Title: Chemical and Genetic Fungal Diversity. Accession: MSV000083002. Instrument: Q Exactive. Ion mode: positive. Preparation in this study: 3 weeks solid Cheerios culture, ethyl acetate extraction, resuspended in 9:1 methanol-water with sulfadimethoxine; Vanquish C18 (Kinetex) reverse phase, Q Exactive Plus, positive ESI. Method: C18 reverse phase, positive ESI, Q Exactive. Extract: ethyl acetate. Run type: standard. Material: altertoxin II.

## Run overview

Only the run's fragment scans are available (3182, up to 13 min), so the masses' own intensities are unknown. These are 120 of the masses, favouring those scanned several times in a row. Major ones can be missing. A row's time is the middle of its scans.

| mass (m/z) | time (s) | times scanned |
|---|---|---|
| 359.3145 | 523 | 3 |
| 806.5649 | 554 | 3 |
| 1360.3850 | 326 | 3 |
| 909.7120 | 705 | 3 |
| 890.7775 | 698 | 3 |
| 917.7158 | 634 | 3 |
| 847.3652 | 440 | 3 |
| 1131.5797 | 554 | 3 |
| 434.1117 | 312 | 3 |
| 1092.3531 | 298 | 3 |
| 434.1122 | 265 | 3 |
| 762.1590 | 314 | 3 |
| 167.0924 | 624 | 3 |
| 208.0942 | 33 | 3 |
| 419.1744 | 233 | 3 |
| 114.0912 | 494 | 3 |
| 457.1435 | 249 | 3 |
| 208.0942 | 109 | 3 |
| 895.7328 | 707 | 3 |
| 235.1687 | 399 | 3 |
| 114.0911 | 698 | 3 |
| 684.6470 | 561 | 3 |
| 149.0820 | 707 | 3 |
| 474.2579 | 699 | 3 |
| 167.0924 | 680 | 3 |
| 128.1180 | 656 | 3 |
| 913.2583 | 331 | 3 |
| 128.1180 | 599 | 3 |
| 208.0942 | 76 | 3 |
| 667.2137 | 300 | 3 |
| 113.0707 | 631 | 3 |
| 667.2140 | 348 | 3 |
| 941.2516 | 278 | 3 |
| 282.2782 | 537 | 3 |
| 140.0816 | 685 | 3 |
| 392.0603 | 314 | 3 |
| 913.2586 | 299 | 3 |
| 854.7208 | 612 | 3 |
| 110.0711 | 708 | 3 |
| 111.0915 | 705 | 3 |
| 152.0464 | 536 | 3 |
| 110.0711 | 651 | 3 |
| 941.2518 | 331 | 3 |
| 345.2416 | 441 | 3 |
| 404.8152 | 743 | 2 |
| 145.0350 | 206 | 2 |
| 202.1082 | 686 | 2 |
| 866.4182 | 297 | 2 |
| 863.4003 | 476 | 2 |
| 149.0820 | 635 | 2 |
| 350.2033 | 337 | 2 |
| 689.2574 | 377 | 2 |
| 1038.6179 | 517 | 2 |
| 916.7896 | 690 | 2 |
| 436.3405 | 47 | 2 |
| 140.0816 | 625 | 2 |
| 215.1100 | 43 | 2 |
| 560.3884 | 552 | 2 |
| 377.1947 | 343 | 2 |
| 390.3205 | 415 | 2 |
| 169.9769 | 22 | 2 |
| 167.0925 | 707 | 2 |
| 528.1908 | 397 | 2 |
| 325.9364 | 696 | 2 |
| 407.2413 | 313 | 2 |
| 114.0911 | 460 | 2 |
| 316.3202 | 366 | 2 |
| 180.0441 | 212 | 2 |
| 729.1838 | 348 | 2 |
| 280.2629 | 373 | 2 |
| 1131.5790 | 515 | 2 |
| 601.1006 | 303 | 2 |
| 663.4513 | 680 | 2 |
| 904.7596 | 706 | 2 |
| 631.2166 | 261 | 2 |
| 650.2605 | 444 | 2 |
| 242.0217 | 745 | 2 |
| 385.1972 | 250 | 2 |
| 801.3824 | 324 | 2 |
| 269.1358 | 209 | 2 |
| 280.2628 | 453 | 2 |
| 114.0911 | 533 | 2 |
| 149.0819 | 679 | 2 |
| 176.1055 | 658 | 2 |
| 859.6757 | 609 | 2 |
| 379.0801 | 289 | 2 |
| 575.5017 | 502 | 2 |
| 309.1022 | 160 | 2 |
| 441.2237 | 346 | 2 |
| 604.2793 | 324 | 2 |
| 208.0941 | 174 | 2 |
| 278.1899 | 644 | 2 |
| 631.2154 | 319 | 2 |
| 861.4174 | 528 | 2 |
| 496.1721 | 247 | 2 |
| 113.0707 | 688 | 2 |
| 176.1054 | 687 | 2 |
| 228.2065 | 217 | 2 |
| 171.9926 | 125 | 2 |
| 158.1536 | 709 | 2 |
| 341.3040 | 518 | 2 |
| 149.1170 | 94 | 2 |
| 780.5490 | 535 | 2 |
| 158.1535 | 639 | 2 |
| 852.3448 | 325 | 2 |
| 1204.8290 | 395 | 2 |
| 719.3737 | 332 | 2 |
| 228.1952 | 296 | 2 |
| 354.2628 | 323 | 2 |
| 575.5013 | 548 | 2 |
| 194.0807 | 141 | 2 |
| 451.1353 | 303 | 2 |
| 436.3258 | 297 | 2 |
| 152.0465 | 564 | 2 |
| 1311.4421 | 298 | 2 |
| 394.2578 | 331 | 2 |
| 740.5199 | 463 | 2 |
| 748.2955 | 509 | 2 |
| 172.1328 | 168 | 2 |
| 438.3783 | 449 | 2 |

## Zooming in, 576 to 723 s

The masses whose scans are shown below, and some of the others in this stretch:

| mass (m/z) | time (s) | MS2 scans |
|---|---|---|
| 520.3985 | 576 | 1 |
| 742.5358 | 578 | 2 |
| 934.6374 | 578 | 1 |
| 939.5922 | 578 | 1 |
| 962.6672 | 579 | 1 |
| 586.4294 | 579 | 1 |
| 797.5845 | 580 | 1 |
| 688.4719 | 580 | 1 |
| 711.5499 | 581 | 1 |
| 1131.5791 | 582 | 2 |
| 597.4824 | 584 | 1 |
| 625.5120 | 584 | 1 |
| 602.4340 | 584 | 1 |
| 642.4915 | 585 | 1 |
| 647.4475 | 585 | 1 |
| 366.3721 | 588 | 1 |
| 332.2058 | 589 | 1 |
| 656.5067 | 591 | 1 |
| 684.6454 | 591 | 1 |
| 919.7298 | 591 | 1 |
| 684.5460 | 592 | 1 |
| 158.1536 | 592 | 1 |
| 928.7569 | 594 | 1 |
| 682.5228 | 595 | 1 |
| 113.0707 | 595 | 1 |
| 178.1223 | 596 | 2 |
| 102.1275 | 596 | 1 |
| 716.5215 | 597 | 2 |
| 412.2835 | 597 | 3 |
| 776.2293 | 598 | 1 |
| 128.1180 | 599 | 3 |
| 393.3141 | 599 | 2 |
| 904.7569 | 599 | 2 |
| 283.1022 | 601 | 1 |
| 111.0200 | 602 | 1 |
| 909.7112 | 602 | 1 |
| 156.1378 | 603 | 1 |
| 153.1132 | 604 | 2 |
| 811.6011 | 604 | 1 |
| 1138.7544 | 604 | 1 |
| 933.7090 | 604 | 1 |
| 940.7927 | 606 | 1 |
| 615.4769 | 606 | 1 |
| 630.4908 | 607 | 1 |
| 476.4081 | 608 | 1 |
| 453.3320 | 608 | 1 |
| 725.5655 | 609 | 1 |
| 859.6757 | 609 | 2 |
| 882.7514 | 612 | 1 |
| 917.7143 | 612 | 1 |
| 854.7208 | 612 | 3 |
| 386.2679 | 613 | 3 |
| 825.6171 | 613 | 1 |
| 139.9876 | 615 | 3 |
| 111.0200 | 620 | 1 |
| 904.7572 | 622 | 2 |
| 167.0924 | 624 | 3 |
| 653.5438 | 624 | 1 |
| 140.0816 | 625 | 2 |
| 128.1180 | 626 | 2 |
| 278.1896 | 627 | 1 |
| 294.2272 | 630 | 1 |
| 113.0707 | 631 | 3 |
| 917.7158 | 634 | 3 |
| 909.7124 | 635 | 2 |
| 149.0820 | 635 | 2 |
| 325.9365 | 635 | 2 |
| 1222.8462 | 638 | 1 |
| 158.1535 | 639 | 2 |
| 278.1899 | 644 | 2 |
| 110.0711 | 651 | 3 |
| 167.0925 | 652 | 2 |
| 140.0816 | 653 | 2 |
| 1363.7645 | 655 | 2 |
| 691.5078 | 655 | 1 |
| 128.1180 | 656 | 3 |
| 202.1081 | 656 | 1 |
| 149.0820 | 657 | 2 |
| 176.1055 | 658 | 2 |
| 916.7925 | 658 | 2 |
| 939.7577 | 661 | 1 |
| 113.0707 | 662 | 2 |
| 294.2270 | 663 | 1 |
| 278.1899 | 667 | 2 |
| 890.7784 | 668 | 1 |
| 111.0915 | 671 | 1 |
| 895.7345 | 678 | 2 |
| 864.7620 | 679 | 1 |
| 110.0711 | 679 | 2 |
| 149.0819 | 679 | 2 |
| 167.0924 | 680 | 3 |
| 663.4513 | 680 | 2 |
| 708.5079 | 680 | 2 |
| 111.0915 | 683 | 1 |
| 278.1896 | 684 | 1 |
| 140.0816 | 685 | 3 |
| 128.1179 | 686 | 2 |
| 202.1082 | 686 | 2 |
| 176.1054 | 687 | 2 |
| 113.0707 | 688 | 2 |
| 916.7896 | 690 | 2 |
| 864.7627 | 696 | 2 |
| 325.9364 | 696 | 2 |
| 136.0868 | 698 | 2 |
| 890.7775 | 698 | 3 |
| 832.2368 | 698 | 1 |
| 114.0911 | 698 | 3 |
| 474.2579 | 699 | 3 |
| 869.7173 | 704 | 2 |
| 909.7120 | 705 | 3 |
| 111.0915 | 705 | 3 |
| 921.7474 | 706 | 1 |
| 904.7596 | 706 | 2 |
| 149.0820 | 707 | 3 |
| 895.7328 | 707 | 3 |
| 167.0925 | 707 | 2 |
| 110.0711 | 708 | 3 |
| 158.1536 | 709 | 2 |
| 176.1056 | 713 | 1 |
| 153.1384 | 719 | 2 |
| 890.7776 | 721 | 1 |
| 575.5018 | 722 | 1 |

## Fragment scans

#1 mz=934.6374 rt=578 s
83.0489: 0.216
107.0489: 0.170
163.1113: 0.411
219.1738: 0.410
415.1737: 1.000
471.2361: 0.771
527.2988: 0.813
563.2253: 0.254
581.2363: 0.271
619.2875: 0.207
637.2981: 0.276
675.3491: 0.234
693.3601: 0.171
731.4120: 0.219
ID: [M+NH4]+ of C56H84O10, probably CC(C)(C)c1cc(CCC(=O)OCC(CO)(COC(=O)CCc2cc(C(C)(C)C)c(O)c(C(C)(C)C)c2)COC(=O)CCc2cc(C(C)(C)C)c(O)c(C(C)(C)C)c2)cc(C(C)(C)C)c1O.
Chance of each structure for C56H84O10 [M+NH4]+: 75% CC(C)(C)c1cc(CCC(=O)OCC(CO)(COC(=O)CCc2cc(C(C)(C)C)c(O)c(C(C)(C)C)c2)COC(=O)CCc2cc(C(C)(C)C)c(O)c(C(C)(C)C)c2)cc(C(C)(C)C)c1O | 25% something else
Fragment ions: 83.0489 = C5H7O+ | 107.0489 = C7H7O+ hydroxybenzyl | 163.1113 = C11H15O+ | 219.1738 = C15H23O+ from *Cc1cc(C(C)(C)C)c(O)c(C(C)(C)C)c1 | 415.1737 = C23H27O7+ | 471.2361 = C27H35O7+ | 527.2988 = C31H43O7+ | 581.2363 = C32H37O10+ | 637.2981 = C36H45O10+ | 693.3601 = C40H53O10+

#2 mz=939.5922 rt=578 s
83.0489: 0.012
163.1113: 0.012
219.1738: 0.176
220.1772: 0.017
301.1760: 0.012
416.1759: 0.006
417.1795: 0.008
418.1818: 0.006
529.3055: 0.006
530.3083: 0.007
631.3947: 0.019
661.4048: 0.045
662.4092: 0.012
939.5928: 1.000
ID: Comes out with scan 1, and the two masses fit one molecule, C56H84O10, as [M+NH4]+ there and [M+Na]+ here. Tentatively CC(C)(C)c1cc(CCC(=O)OCC(CO)(COC(=O)CCc2cc(C(C)(C)C)c(O)c(C(C)(C)C)c2)COC(=O)CCc2cc(C(C)(C)C)c(O)c(C(C)(C)C)c2)cc(C(C)(C)C)c1O (C56H84O10, [M+Na]+).
Chance of each structure for C56H84O10 [M+Na]+: 50% CC(C)(C)c1cc(CCC(=O)OCC(CO)(COC(=O)CCc2cc(C(C)(C)C)c(O)c(C(C)(C)C)c2)COC(=O)CCc2cc(C(C)(C)C)c(O)c(C(C)(C)C)c2)cc(C(C)(C)C)c1O | 50% something else
Fragment ions: 83.0489 = C5H7O+ | 163.1113 = C11H15O+ | 219.1738 = C15H23O+ | 301.1760 = C17H26NaO3+ | 631.3947 = C38H56NaO6+ | 661.4048 = C39H58NaO7+ | 939.5928 = precursor

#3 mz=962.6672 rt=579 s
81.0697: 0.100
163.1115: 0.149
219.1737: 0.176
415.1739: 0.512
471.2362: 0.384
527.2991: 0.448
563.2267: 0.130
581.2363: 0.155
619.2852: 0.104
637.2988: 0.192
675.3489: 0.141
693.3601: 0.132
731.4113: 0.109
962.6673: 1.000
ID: Low-mass fragments fit 163.1115 C11H15O+, 81.0697 C6H9+. No confident formula. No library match.

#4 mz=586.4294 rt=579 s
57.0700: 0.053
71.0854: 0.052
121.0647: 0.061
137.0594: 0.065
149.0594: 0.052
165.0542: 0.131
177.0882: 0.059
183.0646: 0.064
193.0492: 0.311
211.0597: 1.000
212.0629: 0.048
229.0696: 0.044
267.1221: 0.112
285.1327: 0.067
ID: Ion formula probably C32H60NO8+.
Fragment ions: 57.0700 = C4H9+ | 71.0854 = C5H11+ | 121.0647 = C8H9O+ | 137.0594 = C8H9O2+ | 149.0594 = C9H9O2+ | 165.0542 = C9H9O3+ | 183.0646 = C9H11O4+ | 193.0492 = C10H9O4+ | 211.0597 = C10H11O5+ | 229.0696 = C10H13O6+ | 267.1221 = C14H19O5+ | 285.1327 = C14H21O6+

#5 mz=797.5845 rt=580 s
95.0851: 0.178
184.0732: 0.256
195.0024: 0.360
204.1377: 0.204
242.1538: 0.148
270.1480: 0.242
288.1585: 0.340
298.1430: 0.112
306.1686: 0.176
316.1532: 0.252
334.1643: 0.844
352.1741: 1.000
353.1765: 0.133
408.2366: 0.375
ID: Low-mass fragments fit 95.0851 C7H11+. No confident formula. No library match.

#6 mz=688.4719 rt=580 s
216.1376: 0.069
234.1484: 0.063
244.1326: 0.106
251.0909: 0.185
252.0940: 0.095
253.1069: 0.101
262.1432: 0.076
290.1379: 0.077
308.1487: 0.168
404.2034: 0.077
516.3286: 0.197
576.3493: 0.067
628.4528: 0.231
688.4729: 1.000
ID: Losses from the precursor: C2H4O2 to 628.4528. No confident formula. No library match.

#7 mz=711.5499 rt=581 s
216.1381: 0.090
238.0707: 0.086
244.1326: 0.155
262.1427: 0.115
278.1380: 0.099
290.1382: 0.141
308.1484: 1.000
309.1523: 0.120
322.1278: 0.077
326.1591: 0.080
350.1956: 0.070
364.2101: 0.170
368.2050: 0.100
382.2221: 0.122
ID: C40H75N2O8+; most likely C40H71NO8 as [M+NH4]+. No structure assigned. A better scan would help confirm this.
Fragment ions: 216.1381 = C14H18NO+ | 238.0707 = C11H12NO5+ | 244.1326 = C15H18NO2+ | 262.1427 = C15H20NO3+ | 278.1380 = C15H20NO4+ | 290.1382 = C16H20NO4+ | 308.1484 = C16H22NO5+ | 322.1278 = C16H20NO6+ | 326.1591 = C16H24NO6+ | 350.1956 = C19H28NO5+ | 364.2101 = C20H30NO5+ | 368.2050 = C19H30NO6+ | 382.2221 = C20H32NO6+

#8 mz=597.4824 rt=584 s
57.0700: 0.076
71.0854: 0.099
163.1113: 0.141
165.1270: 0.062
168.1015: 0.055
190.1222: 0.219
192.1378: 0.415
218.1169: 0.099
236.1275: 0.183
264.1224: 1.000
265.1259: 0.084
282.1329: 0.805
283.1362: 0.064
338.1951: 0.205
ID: Ranked ion formulas (unconfirmed): C34H65N2O6+, score 0.51. If C34H65N2O6+: peaks explained: 282.1329 C14H20NO5+, 264.1224 C14H18NO4+, 236.1275 C13H18NO3+, 218.1169 C13H16NO2+, 192.1378 C12H18NO+, 190.1222 C12H16NO+, 168.1015 C9H14NO2+, 165.1270 C11H17O+, 163.1113 C11H15O+, 71.0854 C5H11+, 57.0700 C4H9+. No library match.

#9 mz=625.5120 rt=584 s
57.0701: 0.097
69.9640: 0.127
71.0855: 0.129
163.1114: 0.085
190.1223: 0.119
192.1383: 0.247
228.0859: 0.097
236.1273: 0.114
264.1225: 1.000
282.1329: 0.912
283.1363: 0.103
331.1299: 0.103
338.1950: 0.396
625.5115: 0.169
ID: Low-mass fragments fit 163.1114 C11H15O+, 71.0855 C5H11+, 57.0701 C4H9+. No confident formula. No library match.

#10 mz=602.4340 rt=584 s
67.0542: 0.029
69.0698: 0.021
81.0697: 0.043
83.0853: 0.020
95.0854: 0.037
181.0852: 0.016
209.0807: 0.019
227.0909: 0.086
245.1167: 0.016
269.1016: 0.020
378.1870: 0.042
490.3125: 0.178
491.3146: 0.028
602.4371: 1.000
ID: Low-mass fragments fit 95.0854 C7H11+, 83.0853 C6H11+, 81.0697 C6H9+, 69.0698 C5H9+, 67.0542 C5H7+. No confident formula. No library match.

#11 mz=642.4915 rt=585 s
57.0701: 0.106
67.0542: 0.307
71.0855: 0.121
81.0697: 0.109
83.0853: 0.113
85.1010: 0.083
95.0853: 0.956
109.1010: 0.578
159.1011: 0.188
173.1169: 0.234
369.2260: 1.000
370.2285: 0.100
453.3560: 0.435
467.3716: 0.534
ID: C36H68NO8+; most likely C36H64O8 as [M+NH4]+. No structure assigned.
Fragment ions: 57.0701 = C4H9+ | 67.0542 = C5H7+ | 71.0855 = C5H11+ | 81.0697 = C6H9+ | 83.0853 = C6H11+ | 85.1010 = C6H13+ | 95.0853 = C7H11+ | 109.1010 = C8H13+ | 159.1011 = C8H15O3+ | 173.1169 = C9H17O3+ | 369.2260 = C20H33O6+ | 453.3560 = C27H49O5+ | 467.3716 = C28H51O5+

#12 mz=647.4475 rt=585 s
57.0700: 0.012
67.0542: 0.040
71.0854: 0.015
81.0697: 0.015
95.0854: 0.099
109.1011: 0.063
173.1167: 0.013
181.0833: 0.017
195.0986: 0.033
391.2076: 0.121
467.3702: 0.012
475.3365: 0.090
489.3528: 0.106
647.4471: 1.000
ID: Elutes with scan 11, and together they fit one molecule, C36H64O8, as [M+NH4]+ there and [M+Na]+ here. So this ion is probably C36H64NaO8+.
Fragment ions: 57.0700 = C4H9+ | 67.0542 = C5H7+ | 71.0854 = C5H11+ | 81.0697 = C6H9+ | 95.0854 = C7H11+ | 109.1011 = C8H13+ | 173.1167 = C9H17O3+ | 181.0833 = C8H14NaO3+ | 195.0986 = C9H16NaO3+ | 391.2076 = C20H32NaO6+ | 475.3365 = C27H48NaO5+ | 489.3528 = C28H50NaO5+ | 647.4471 = precursor

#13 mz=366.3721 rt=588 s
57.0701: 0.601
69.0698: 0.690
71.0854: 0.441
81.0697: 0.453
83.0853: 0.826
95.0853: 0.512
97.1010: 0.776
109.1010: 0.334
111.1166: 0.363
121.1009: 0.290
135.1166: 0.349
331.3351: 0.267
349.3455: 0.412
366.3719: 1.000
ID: C24H48NO+; most likely C24H47NO as [M+H]+. No structure assigned. Class: Fatty Acyls.
Fragment ions: 57.0701 = C4H9+ | 69.0698 = C5H9+ | 71.0854 = C5H11+ | 81.0697 = C6H9+ | 83.0853 = C6H11+ | 95.0853 = C7H11+ | 97.1010 = C7H13+ | 109.1010 = C8H13+ | 111.1166 = C8H15+ | 121.1009 = C9H13+ | 135.1166 = C10H15+ | 331.3351 = C24H43+ (loss of H2O + NH3) | 349.3455 = C24H45O+ (loss of NH3) | 366.3719 = precursor

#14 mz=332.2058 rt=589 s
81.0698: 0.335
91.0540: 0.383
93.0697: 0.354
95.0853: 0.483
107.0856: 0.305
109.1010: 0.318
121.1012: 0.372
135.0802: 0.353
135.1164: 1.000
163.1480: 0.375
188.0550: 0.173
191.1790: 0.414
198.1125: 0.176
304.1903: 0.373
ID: Ion formula probably C16H30NO6+.
Fragment ions: 81.0698 = C6H9+ | 91.0540 = C7H7+ | 93.0697 = C7H9+ | 95.0853 = C7H11+ | 107.0856 = C8H11+ | 109.1010 = C8H13+ | 121.1012 = C9H13+ | 135.0802 = C9H11O+ | 135.1164 = C10H15+ | 163.1480 = C12H19+ | 188.0550 = C7H10NO5+ | 191.1790 = C14H23+ | 198.1125 = C10H16NO3+

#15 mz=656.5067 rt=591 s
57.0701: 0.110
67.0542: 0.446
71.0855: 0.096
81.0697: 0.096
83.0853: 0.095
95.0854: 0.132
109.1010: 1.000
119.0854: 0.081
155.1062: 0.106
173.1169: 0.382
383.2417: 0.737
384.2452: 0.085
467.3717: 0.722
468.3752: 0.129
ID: C37H70NO8+; most likely C37H66O8 as [M+NH4]+. No structure assigned. Class: Glycerolipids.
Fragment ions: 57.0701 = C4H9+ | 67.0542 = C5H7+ | 71.0855 = C5H11+ | 81.0697 = C6H9+ | 83.0853 = C6H11+ | 95.0854 = C7H11+ | 109.1010 = C8H13+ | 119.0854 = C9H11+ | 155.1062 = C9H15O2+ | 173.1169 = C9H17O3+ | 383.2417 = C21H35O6+ | 467.3717 = C28H51O5+

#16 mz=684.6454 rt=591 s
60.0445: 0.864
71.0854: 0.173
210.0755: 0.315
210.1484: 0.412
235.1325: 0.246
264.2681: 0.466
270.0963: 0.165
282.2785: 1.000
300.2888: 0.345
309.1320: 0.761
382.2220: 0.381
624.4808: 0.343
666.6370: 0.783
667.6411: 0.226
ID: Low-mass fragments fit 71.0854 C5H11+, 60.0445 C2H6NO+. No confident formula. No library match.

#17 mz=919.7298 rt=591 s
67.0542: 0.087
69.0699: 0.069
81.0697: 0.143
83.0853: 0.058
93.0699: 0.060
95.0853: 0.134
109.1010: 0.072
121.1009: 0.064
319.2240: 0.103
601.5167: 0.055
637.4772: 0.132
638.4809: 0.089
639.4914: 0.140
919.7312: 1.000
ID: C57H100NaO7+; most likely C57H100O7 as [M+Na]+. No structure assigned.
Fragment ions: 67.0542 = C5H7+ | 69.0699 = C5H9+ | 81.0697 = C6H9+ | 83.0853 = C6H11+ | 93.0699 = C7H9+ | 95.0853 = C7H11+ | 109.1010 = C8H13+ | 121.1009 = C9H13+ | 319.2240 = C18H32NaO3+ | 637.4772 = C39H66NaO5+ | 919.7312 = precursor

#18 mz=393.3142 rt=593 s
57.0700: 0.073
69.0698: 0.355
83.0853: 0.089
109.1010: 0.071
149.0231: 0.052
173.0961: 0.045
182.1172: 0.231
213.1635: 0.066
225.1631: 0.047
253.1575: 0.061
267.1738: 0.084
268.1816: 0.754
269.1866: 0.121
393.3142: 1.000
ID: Tentatively Ergosta-4,6,8(14),22-tetraen-3-one, CC(C)C(C)C=CC(C)C1CCC2=C3C=CC4=CC(=O)CCC4(C)C3CCC21C (C28H40O, [M+H]+).
Chance of each structure for C28H40O [M+H]+: 66% Ergosta-4,6,8(14),22-tetraen-3-one, CC(C)C(C)C=CC(C)C1CCC2=C3C=CC4=CC(=O)CCC4(C)C3CCC21C | 34% something else
Fragment ions: 57.0700 = C4H9+ | 69.0698 = C5H9+ | 83.0853 = C6H11+ | 109.1010 = C8H13+ | 173.0961 = C12H13O+ | 213.1635 = C16H21+ | 225.1631 = C17H21+ | 253.1575 = C18H21O+ | 267.1738 = C19H23O+ | 268.1816 = C19H24O+• | 393.3142 = precursor

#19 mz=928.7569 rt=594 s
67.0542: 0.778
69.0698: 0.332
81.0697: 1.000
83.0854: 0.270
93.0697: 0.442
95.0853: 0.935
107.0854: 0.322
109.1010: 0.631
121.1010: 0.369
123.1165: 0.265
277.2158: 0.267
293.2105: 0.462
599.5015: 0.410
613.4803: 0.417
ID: Ion formula probably C57H102NO8+.
Fragment ions: 67.0542 = C5H7+ | 69.0698 = C5H9+ | 81.0697 = C6H9+ | 83.0854 = C6H11+ | 93.0697 = C7H9+ | 95.0853 = C7H11+ | 107.0854 = C8H11+ | 109.1010 = C8H13+ | 121.1010 = C9H13+ | 123.1165 = C9H15+ | 277.2158 = C18H29O2+ | 293.2105 = C18H29O3+ | 599.5015 = C39H67O4+ | 613.4803 = C39H65O5+

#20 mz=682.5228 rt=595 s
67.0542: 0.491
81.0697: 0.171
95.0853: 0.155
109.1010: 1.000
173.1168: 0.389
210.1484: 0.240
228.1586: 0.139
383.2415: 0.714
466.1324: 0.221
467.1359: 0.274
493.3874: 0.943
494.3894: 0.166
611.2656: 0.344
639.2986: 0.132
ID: Ion formula probably C39H72NO8+. Class: Glycerolipids.
Fragment ions: 67.0542 = C5H7+ | 81.0697 = C6H9+ | 95.0853 = C7H11+ | 109.1010 = C8H13+ | 173.1168 = C9H17O3+ | 210.1484 = C12H20NO2+ | 228.1586 = C12H22NO3+ | 383.2415 = C21H35O6+ | 493.3874 = C30H53O5+

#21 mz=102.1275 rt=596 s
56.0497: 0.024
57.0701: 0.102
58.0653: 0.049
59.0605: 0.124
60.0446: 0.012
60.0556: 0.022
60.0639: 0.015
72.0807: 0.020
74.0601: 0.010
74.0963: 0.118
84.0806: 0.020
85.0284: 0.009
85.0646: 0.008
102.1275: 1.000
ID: The ion is C6H16N+. Class: Organonitrogen compounds.
Fragment ions: 57.0701 = C4H9+ (loss of C2H7N) | 58.0653 = C3H8N+ (loss of C3H8) | 72.0807 = C4H10N+ (loss of C2H6) | 74.0963 = C4H12N+ (loss of C2H4) | 102.1275 = precursor

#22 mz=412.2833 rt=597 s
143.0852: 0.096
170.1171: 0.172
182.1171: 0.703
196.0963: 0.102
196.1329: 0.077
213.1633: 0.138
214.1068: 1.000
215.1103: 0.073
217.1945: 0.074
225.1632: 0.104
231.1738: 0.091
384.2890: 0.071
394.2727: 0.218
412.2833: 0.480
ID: The ion is C26H38NO3+. Class: Prenol lipids.
Fragment ions: 143.0852 = C11H11+ | 170.1171 = C9H16NO2+ | 182.1171 = C10H16NO2+ | 196.0963 = C10H14NO3+ | 196.1329 = C11H18NO2+ | 213.1633 = C16H21+ | 217.1945 = C16H25+ | 225.1632 = C17H21+ | 231.1738 = C16H23O+ | 384.2890 = C25H38NO2+ (loss of CO) | 394.2727 = C26H36NO2+ (loss of H2O) | 412.2833 = precursor

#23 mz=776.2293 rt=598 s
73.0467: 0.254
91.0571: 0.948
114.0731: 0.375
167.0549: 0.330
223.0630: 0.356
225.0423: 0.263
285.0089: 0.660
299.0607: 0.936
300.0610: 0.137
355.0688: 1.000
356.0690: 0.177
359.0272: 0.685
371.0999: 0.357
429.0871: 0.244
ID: Likely siloxane background ion.

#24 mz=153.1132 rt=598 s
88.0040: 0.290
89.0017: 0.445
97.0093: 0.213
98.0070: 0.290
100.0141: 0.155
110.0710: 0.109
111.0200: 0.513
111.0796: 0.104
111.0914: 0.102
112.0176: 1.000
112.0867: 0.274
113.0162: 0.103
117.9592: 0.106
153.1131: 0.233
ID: The ion is C7H13N4+. A better scan would help confirm this. Some main peaks are unassigned, so the spectrum may be mixed.

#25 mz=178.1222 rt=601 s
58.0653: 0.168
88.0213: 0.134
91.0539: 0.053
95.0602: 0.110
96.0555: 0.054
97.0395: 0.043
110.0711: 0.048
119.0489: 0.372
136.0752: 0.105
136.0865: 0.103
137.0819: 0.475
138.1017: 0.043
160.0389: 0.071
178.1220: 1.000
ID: C11H16NO+; most likely C11H16NO as [M]+. No structure assigned.

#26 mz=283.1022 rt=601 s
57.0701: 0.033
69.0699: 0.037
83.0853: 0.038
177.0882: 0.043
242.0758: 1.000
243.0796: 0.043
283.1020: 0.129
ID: Ranked ion formulas (unconfirmed): C14H20ClN2S+, score 0.47; C11H15N4O5+, score 0.12. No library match.

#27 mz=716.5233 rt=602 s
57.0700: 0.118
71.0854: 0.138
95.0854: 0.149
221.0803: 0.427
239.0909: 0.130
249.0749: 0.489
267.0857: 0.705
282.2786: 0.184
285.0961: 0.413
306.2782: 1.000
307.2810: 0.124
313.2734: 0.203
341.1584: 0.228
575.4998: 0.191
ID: C39H75NO8P+; most likely C39H74NO8P as [M+H]+. No structure assigned. Class: Glycerophospholipids.
Chance of each structure for C39H74NO8P [M+H]+: 21% LNAPE 16:0/N-18:2, CCCCCC=CCC=CCCCCCCCC(=O)NCCOP(=O)(O)OCC(O)COC(=O)CCCCCCCCCCCCCCC | 79% something else
Fragment ions: 57.0700 = C4H9+ | 71.0854 = C5H11+ | 95.0854 = C7H11+ | 221.0803 = C12H13O4+ | 239.0909 = C12H15O5+ | 249.0749 = C13H13O5+ | 282.2786 = C18H36NO+ | 306.2782 = C20H36NO+ | 313.2734 = C19H37O3+

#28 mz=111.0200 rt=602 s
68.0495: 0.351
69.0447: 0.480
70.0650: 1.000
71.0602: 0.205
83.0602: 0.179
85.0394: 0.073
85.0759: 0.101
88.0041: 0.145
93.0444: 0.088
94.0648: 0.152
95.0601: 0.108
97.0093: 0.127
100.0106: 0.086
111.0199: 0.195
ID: No confident formula. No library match.

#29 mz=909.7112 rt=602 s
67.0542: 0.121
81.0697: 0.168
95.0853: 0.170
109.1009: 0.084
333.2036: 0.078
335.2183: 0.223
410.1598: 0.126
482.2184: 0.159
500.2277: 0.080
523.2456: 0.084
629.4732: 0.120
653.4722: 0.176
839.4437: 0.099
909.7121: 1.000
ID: Ion formula probably C55H98NaO8+.
Fragment ions: 67.0542 = C5H7+ | 81.0697 = C6H9+ | 95.0853 = C7H11+ | 109.1009 = C8H13+ | 333.2036 = C18H30NaO4+ | 335.2183 = C18H32NaO4+ | 629.4732 = C37H66NaO6+ | 653.4722 = C39H66NaO6+ | 909.7121 = precursor

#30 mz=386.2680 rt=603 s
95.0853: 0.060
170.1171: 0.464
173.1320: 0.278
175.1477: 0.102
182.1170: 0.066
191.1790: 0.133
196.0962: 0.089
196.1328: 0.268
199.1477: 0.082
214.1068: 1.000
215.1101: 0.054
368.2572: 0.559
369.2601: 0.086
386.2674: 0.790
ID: C24H36NO3+; most likely C24H35NO3 as [M+H]+. No structure assigned.
Fragment ions: 95.0853 = C7H11+ | 170.1171 = C9H16NO2+ | 173.1320 = C13H17+ | 175.1477 = C13H19+ | 182.1170 = C10H16NO2+ | 191.1790 = C14H23+ | 196.0962 = C10H14NO3+ | 196.1328 = C11H18NO2+ | 199.1477 = C15H19+ | 368.2572 = C24H34NO2+ (loss of H2O) | 386.2674 = precursor

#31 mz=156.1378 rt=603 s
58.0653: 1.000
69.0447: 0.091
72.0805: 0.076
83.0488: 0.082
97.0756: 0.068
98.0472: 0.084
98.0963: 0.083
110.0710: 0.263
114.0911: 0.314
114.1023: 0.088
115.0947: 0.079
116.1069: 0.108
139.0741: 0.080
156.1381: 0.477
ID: Tentatively Triacetonamine, CC1(C)CC(=O)CC(C)(C)N1 (C9H17NO, [M+H]+).
Chance of each structure for C9H17NO [M+H]+: 58% Triacetonamine, CC1(C)CC(=O)CC(C)(C)N1 | 42% something else
Fragment ions: 58.0653 = C3H8N+ (loss of C6H10O) | 72.0805 = C4H10N+ (loss of C5H8O) | 83.0488 = C5H7O+ (loss of C4H11N) | 98.0963 = C6H12N+ (loss of C3H6O) | 114.0911 = C6H12NO+ (loss of C3H6) | 116.1069 = C6H14NO+ (loss of C3H4) | 156.1381 = precursor

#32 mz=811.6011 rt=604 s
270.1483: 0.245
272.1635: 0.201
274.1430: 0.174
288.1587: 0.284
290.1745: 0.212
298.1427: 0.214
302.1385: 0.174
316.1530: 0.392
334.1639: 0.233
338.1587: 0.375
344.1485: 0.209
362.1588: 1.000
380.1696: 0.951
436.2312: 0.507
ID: No confident formula. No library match.

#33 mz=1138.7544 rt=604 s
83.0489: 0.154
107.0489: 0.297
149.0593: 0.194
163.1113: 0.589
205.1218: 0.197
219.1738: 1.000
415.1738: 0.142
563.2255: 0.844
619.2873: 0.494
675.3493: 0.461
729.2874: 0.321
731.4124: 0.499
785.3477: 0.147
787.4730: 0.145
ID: Ion formula probably C69H104NO12+.
Chance of each structure for C69H100O12 [M+NH4]+: 11% CC(C)(C)c1cc(CCC(=O)OC(OC(=O)CCc2cc(C(C)(C)C)c(O)c(C(C)(C)C)c2)(OC(=O)CCc2cc(C(C)(C)C)c(O)c(C(C)(C)C)c2)OC(=O)CCc2cc(C(C)(C)C)c(O)c(C(C)(C)C)c2)cc(C(C)(C)C)c1O | 9% CC(C)(C)c1cc(CCC(=O)OCC(COC(=O)CCc2cc(C(C)(C)C)c(O)c(C(C)(C)C)c2)(COC(=O)CCc2cc(C(C)(C)C)c(O)c(C(C)(C)C)c2)COC(=O)CCc2cc(C(C)(C)C)c(O)c(C(C)(C)C)c2)ccc1O | 80% something else
Fragment ions: 83.0489 = C5H7O+ | 107.0489 = C7H7O+ | 149.0593 = C9H9O2+ | 163.1113 = C11H15O+ | 205.1218 = C13H17O2+ | 219.1738 = C15H23O+ | 415.1738 = C23H27O7+ | 675.3493 = C40H51O9+ | 729.2874 = C41H45O12+ | 731.4124 = C44H59O9+

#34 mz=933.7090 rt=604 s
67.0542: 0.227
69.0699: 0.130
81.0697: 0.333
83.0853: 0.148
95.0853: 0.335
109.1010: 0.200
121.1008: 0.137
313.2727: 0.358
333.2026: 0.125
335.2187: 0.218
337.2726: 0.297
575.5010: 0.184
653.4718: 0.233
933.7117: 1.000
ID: Ion formula probably C57H98NaO8+.
Fragment ions: 67.0542 = C5H7+ | 69.0699 = C5H9+ | 81.0697 = C6H9+ | 83.0853 = C6H11+ | 95.0853 = C7H11+ | 109.1010 = C8H13+ | 121.1008 = C9H13+ | 313.2727 = C19H37O3+ | 333.2026 = C18H30NaO4+ | 335.2187 = C18H32NaO4+ | 337.2726 = C21H37O3+ | 653.4718 = C39H66NaO6+ | 933.7117 = precursor

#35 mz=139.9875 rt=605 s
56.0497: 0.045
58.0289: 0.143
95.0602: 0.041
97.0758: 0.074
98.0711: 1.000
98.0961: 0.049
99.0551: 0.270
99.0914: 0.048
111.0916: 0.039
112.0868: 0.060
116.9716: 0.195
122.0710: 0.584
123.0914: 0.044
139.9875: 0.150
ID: No confident formula. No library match.

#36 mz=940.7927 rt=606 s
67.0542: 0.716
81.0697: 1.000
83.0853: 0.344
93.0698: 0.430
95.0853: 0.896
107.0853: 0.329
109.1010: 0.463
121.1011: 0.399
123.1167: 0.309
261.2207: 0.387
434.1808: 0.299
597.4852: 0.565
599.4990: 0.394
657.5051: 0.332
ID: Low-mass fragments fit 123.1167 C9H15+, 121.1011 C9H13+, 109.1010 C8H13+, 107.0853 C8H11+, 95.0853 C7H11+, 93.0698 C7H9+, 83.0853 C6H11+, 81.0697 C6H9+, 67.0542 C5H7+. No confident formula. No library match.

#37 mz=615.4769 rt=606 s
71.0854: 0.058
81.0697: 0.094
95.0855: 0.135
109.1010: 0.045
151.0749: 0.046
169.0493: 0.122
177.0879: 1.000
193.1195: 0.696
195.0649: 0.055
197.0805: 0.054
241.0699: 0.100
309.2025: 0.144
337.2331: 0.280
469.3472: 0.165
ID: Low-mass fragments fit 169.0493 C8H9O4+, 95.0855 C7H11+, 81.0697 C6H9+, 71.0854 C5H11+. No confident formula. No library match.

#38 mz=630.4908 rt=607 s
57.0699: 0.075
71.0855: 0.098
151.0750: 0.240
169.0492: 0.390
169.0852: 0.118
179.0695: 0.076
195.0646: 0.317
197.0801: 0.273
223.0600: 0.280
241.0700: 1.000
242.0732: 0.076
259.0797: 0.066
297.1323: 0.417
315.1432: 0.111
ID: C35H68NO8+; most likely C35H64O8 as [M+NH4]+. No structure assigned.
Fragment ions: 57.0699 = C4H9+ | 71.0855 = C5H11+ | 151.0750 = C9H11O2+ | 169.0492 = C8H9O4+ | 169.0852 = C9H13O3+ | 179.0695 = C10H11O3+ | 195.0646 = C10H11O4+ | 197.0801 = C10H13O4+ | 223.0600 = C11H11O5+ | 241.0700 = C11H13O6+ | 259.0797 = C11H15O7+ | 297.1323 = C15H21O6+ | 315.1432 = C15H23O7+

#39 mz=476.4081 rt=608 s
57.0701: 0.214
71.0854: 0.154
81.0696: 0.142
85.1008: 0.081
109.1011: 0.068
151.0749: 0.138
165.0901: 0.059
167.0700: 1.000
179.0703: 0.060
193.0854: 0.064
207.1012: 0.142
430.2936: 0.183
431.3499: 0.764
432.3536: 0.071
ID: Losses from the precursor: C2H7N to 431.3499. Ranked ion formulas (unconfirmed): C30H54NO3+, score 0.80. The first would be C30H53NO3 as [M+H]+. If C30H54NO3+: fragment formulas: 431.3499 C28H47O3+, 207.1012 C12H15O3+, 193.0854 C11H13O3+, 179.0703 C10H11O3+, 167.0700 C9H11O3+, 165.0901 C10H13O2+, 151.0749 C9H11O2+, 109.1011 C8H13+, 85.1008 C6H13+, 81.0696 C6H9+, 71.0854 C5H11+, 57.0701 C4H9+. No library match.

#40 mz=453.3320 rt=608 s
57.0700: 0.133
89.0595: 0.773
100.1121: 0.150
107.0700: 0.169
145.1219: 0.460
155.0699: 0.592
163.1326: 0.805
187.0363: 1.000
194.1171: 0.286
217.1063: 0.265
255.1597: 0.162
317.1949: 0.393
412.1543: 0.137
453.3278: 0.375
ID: Low-mass fragments fit 163.1326 C8H19O3+, 155.0699 C8H11O3+, 145.1219 C8H17O2+, 107.0700 C4H11O3+, 100.1121 C6H14N+, 89.0595 C4H9O2+, 57.0700 C4H9+. No confident formula. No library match.

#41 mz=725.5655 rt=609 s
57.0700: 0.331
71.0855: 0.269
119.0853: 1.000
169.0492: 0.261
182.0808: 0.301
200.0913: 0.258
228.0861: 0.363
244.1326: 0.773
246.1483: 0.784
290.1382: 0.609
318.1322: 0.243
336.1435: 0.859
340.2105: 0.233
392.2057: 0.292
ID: Ranked ion formulas (unconfirmed): C41H77N2O8+, score 0.72. If C41H77N2O8+: assigned product ions: 392.2057 C21H30NO6+, 340.2105 C18H30NO5+, 336.1435 C17H22NO6+, 318.1322 C17H20NO5+, 290.1382 C16H20NO4+, 246.1483 C15H20NO2+, 244.1326 C15H18NO2+, 228.0861 C10H14NO5+, 200.0913 C9H14NO4+, 182.0808 C9H12NO3+, 169.0492 C8H9O4+, 119.0853 C9H11+, 71.0855 C5H11+, 57.0700 C4H9+. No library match.

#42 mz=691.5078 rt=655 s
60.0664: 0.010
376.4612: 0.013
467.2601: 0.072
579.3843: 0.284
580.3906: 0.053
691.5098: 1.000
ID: Ranked ion formulas (unconfirmed): C36H71N2O10+, score 0.26. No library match.

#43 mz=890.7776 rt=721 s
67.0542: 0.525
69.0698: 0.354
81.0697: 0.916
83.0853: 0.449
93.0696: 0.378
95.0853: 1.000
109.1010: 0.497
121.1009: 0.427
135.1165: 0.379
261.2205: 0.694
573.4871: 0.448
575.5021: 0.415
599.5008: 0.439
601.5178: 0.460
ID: Ion formula probably C55H104NO7+.
Fragment ions: 67.0542 = C5H7+ | 69.0698 = C5H9+ | 81.0697 = C6H9+ | 83.0853 = C6H11+ | 93.0696 = C7H9+ | 95.0853 = C7H11+ | 109.1010 = C8H13+ | 121.1009 = C9H13+ | 135.1165 = C10H15+ | 261.2205 = C18H29O+ | 573.4871 = C37H65O4+ | 575.5021 = C37H67O4+ | 601.5178 = C39H69O4+

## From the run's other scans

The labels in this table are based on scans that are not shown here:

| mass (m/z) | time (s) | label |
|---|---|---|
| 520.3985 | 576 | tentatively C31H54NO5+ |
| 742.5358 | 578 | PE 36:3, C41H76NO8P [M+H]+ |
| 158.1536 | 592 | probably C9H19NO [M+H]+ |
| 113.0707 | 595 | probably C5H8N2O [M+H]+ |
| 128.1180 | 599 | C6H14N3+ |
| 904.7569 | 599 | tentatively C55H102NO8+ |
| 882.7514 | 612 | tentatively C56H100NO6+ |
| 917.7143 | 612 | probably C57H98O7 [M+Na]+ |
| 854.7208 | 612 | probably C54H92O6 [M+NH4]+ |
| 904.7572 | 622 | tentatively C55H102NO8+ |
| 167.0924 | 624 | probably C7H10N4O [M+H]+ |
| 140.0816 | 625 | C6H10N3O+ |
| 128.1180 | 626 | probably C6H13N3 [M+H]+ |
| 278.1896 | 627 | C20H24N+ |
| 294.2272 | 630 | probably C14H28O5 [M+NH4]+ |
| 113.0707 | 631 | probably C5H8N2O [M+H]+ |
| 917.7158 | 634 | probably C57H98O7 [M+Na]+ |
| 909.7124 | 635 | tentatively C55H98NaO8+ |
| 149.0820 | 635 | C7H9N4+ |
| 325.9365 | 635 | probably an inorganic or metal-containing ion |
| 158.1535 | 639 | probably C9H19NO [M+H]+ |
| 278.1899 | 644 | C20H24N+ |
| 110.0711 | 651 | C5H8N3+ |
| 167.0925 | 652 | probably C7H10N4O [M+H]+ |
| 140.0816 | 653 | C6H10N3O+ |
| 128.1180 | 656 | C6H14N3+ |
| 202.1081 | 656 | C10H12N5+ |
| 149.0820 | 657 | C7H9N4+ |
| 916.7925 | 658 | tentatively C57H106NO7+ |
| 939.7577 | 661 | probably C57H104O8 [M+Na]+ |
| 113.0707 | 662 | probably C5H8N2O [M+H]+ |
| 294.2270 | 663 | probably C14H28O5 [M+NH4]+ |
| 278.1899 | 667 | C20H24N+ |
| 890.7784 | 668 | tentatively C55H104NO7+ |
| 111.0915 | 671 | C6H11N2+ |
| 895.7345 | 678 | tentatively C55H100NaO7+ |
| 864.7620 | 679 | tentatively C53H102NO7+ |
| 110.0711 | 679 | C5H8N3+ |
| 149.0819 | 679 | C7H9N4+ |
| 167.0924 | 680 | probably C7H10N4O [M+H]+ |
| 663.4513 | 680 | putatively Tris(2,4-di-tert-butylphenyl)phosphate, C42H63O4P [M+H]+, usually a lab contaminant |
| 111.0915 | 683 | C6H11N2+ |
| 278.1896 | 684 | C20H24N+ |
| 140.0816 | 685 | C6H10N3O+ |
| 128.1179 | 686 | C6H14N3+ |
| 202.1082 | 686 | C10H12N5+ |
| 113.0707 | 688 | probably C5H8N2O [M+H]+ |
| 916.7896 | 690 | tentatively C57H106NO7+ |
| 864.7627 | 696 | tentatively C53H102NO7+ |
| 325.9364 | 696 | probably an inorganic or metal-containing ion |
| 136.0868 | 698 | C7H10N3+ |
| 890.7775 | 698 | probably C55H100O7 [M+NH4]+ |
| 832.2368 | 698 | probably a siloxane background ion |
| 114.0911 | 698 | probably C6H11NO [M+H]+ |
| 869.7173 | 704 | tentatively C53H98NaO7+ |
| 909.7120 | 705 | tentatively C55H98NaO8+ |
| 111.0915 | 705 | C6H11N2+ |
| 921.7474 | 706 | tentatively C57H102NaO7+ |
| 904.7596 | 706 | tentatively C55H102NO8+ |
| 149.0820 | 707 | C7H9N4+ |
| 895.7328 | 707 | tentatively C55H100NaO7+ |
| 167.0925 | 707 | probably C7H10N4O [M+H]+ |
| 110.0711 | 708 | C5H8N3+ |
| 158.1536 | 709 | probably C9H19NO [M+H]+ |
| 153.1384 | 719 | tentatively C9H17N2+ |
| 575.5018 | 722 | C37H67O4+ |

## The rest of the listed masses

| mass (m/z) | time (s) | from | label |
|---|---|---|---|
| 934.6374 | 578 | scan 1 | likely CC(C)(C)c1cc(CCC(=O)OCC(CO)(COC(=O)CCc2cc(C(C)(C)C)c(O)c(C(C)(C)C)c2)COC(=O)CCc2cc(C(C)(C)C)c(O)c(C(C)(C)C)c2)cc(C(C)(C)C)c1O, C56H84O10 [M+NH4]+, usually a lab contaminant |
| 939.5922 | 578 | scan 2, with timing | probably [M+Na]+ of the molecule that gives 934.6374 (C56H84O10), usually a lab contaminant |
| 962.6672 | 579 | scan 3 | no label |
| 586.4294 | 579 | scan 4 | tentatively C32H60NO8+ |
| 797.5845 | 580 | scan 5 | no label |
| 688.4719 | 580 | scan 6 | no label |
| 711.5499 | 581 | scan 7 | probably C40H71NO8 [M+NH4]+ |
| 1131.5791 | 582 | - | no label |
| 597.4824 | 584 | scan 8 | no label |
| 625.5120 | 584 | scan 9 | no label |
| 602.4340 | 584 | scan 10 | no label |
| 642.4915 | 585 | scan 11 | probably C36H64O8 [M+NH4]+ |
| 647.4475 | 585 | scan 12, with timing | probably [M+Na]+ of the molecule that gives 642.4915 (C36H64O8) |
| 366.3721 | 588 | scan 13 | probably C24H47NO [M+H]+ |
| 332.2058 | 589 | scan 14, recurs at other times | tentatively C16H30NO6+ (perhaps background, or a peak's tail) |
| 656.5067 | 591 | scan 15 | probably C37H66O8 [M+NH4]+ |
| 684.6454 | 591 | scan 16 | no label |
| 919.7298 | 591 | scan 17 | probably C57H100O7 [M+Na]+ |
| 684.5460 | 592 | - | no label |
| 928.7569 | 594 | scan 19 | tentatively C57H102NO8+ |
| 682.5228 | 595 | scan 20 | tentatively C39H72NO8+ |
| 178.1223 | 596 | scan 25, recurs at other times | probably C11H16NO [M]+ (perhaps background, or a peak's tail) |
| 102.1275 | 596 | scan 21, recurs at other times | C6H16N+ (perhaps background, or a peak's tail) |
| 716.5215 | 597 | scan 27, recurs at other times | probably C39H74NO8P [M+H]+ (perhaps background, or a peak's tail) |
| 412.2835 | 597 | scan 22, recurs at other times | C26H38NO3+ (perhaps background, or a peak's tail) |
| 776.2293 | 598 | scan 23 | probably a siloxane background ion |
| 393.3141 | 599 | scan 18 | tentatively Ergosta-4,6,8(14),22-tetraen-3-one, C28H40O [M+H]+ |
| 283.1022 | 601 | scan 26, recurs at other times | no label (perhaps background, or a peak's tail) |
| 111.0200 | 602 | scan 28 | no label |
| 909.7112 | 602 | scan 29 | tentatively C55H98NaO8+ |
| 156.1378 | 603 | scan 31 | tentatively Triacetonamine, C9H17NO [M+H]+, usually a lab contaminant |
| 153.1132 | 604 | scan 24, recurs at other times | probably C7H13N4+ (the spectrum may be mixed) (perhaps background, or a peak's tail) |
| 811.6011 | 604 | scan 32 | no label |
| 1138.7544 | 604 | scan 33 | tentatively C69H104NO12+ |
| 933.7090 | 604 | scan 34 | tentatively C57H98NaO8+ |
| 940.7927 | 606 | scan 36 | no label |
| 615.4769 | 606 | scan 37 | no label |
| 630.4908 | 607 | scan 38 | probably C35H64O8 [M+NH4]+ |
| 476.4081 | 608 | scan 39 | no label |
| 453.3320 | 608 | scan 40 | no label |
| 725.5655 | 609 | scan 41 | no label |
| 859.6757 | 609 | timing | probably [M+Na]+ of the molecule that gives 854.7208 (C54H92O6) |
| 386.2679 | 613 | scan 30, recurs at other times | probably C24H35NO3 [M+H]+ (perhaps background, or a peak's tail) |
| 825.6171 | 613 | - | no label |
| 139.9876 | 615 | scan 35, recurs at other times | no label (perhaps background, or a peak's tail) |
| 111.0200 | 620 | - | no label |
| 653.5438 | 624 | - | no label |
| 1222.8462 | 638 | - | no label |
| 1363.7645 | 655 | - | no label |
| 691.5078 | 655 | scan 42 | no label |
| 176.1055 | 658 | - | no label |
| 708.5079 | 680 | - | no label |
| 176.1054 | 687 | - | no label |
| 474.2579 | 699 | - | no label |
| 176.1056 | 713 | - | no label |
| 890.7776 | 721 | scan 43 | tentatively C55H104NO7+ |

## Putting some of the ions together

- At 578 s, 2 masses probably come from one molecule, likely CC(C)(C)c1cc(CCC(=O)OCC(CO)(COC(=O)CCc2cc(C(C)(C)C)c(O)c(C(C)(C)C)c2)COC(=O)CCc2cc(C(C)(C)C)c(O)c(C(C)(C)C)c2)cc(C(C)(C)C)c1O (C56H84O10), usually a lab contaminant: 934.6374 [M+NH4]+ and 939.5922 [M+Na]+.
- At 585 s, 2 masses probably come from one molecule, C36H64O8: 642.4915 [M+NH4]+ and 647.4475 [M+Na]+.
- At 612 s, 2 masses probably come from one molecule, C54H92O6: 854.7208 [M+NH4]+ and 859.6757 [M+Na]+.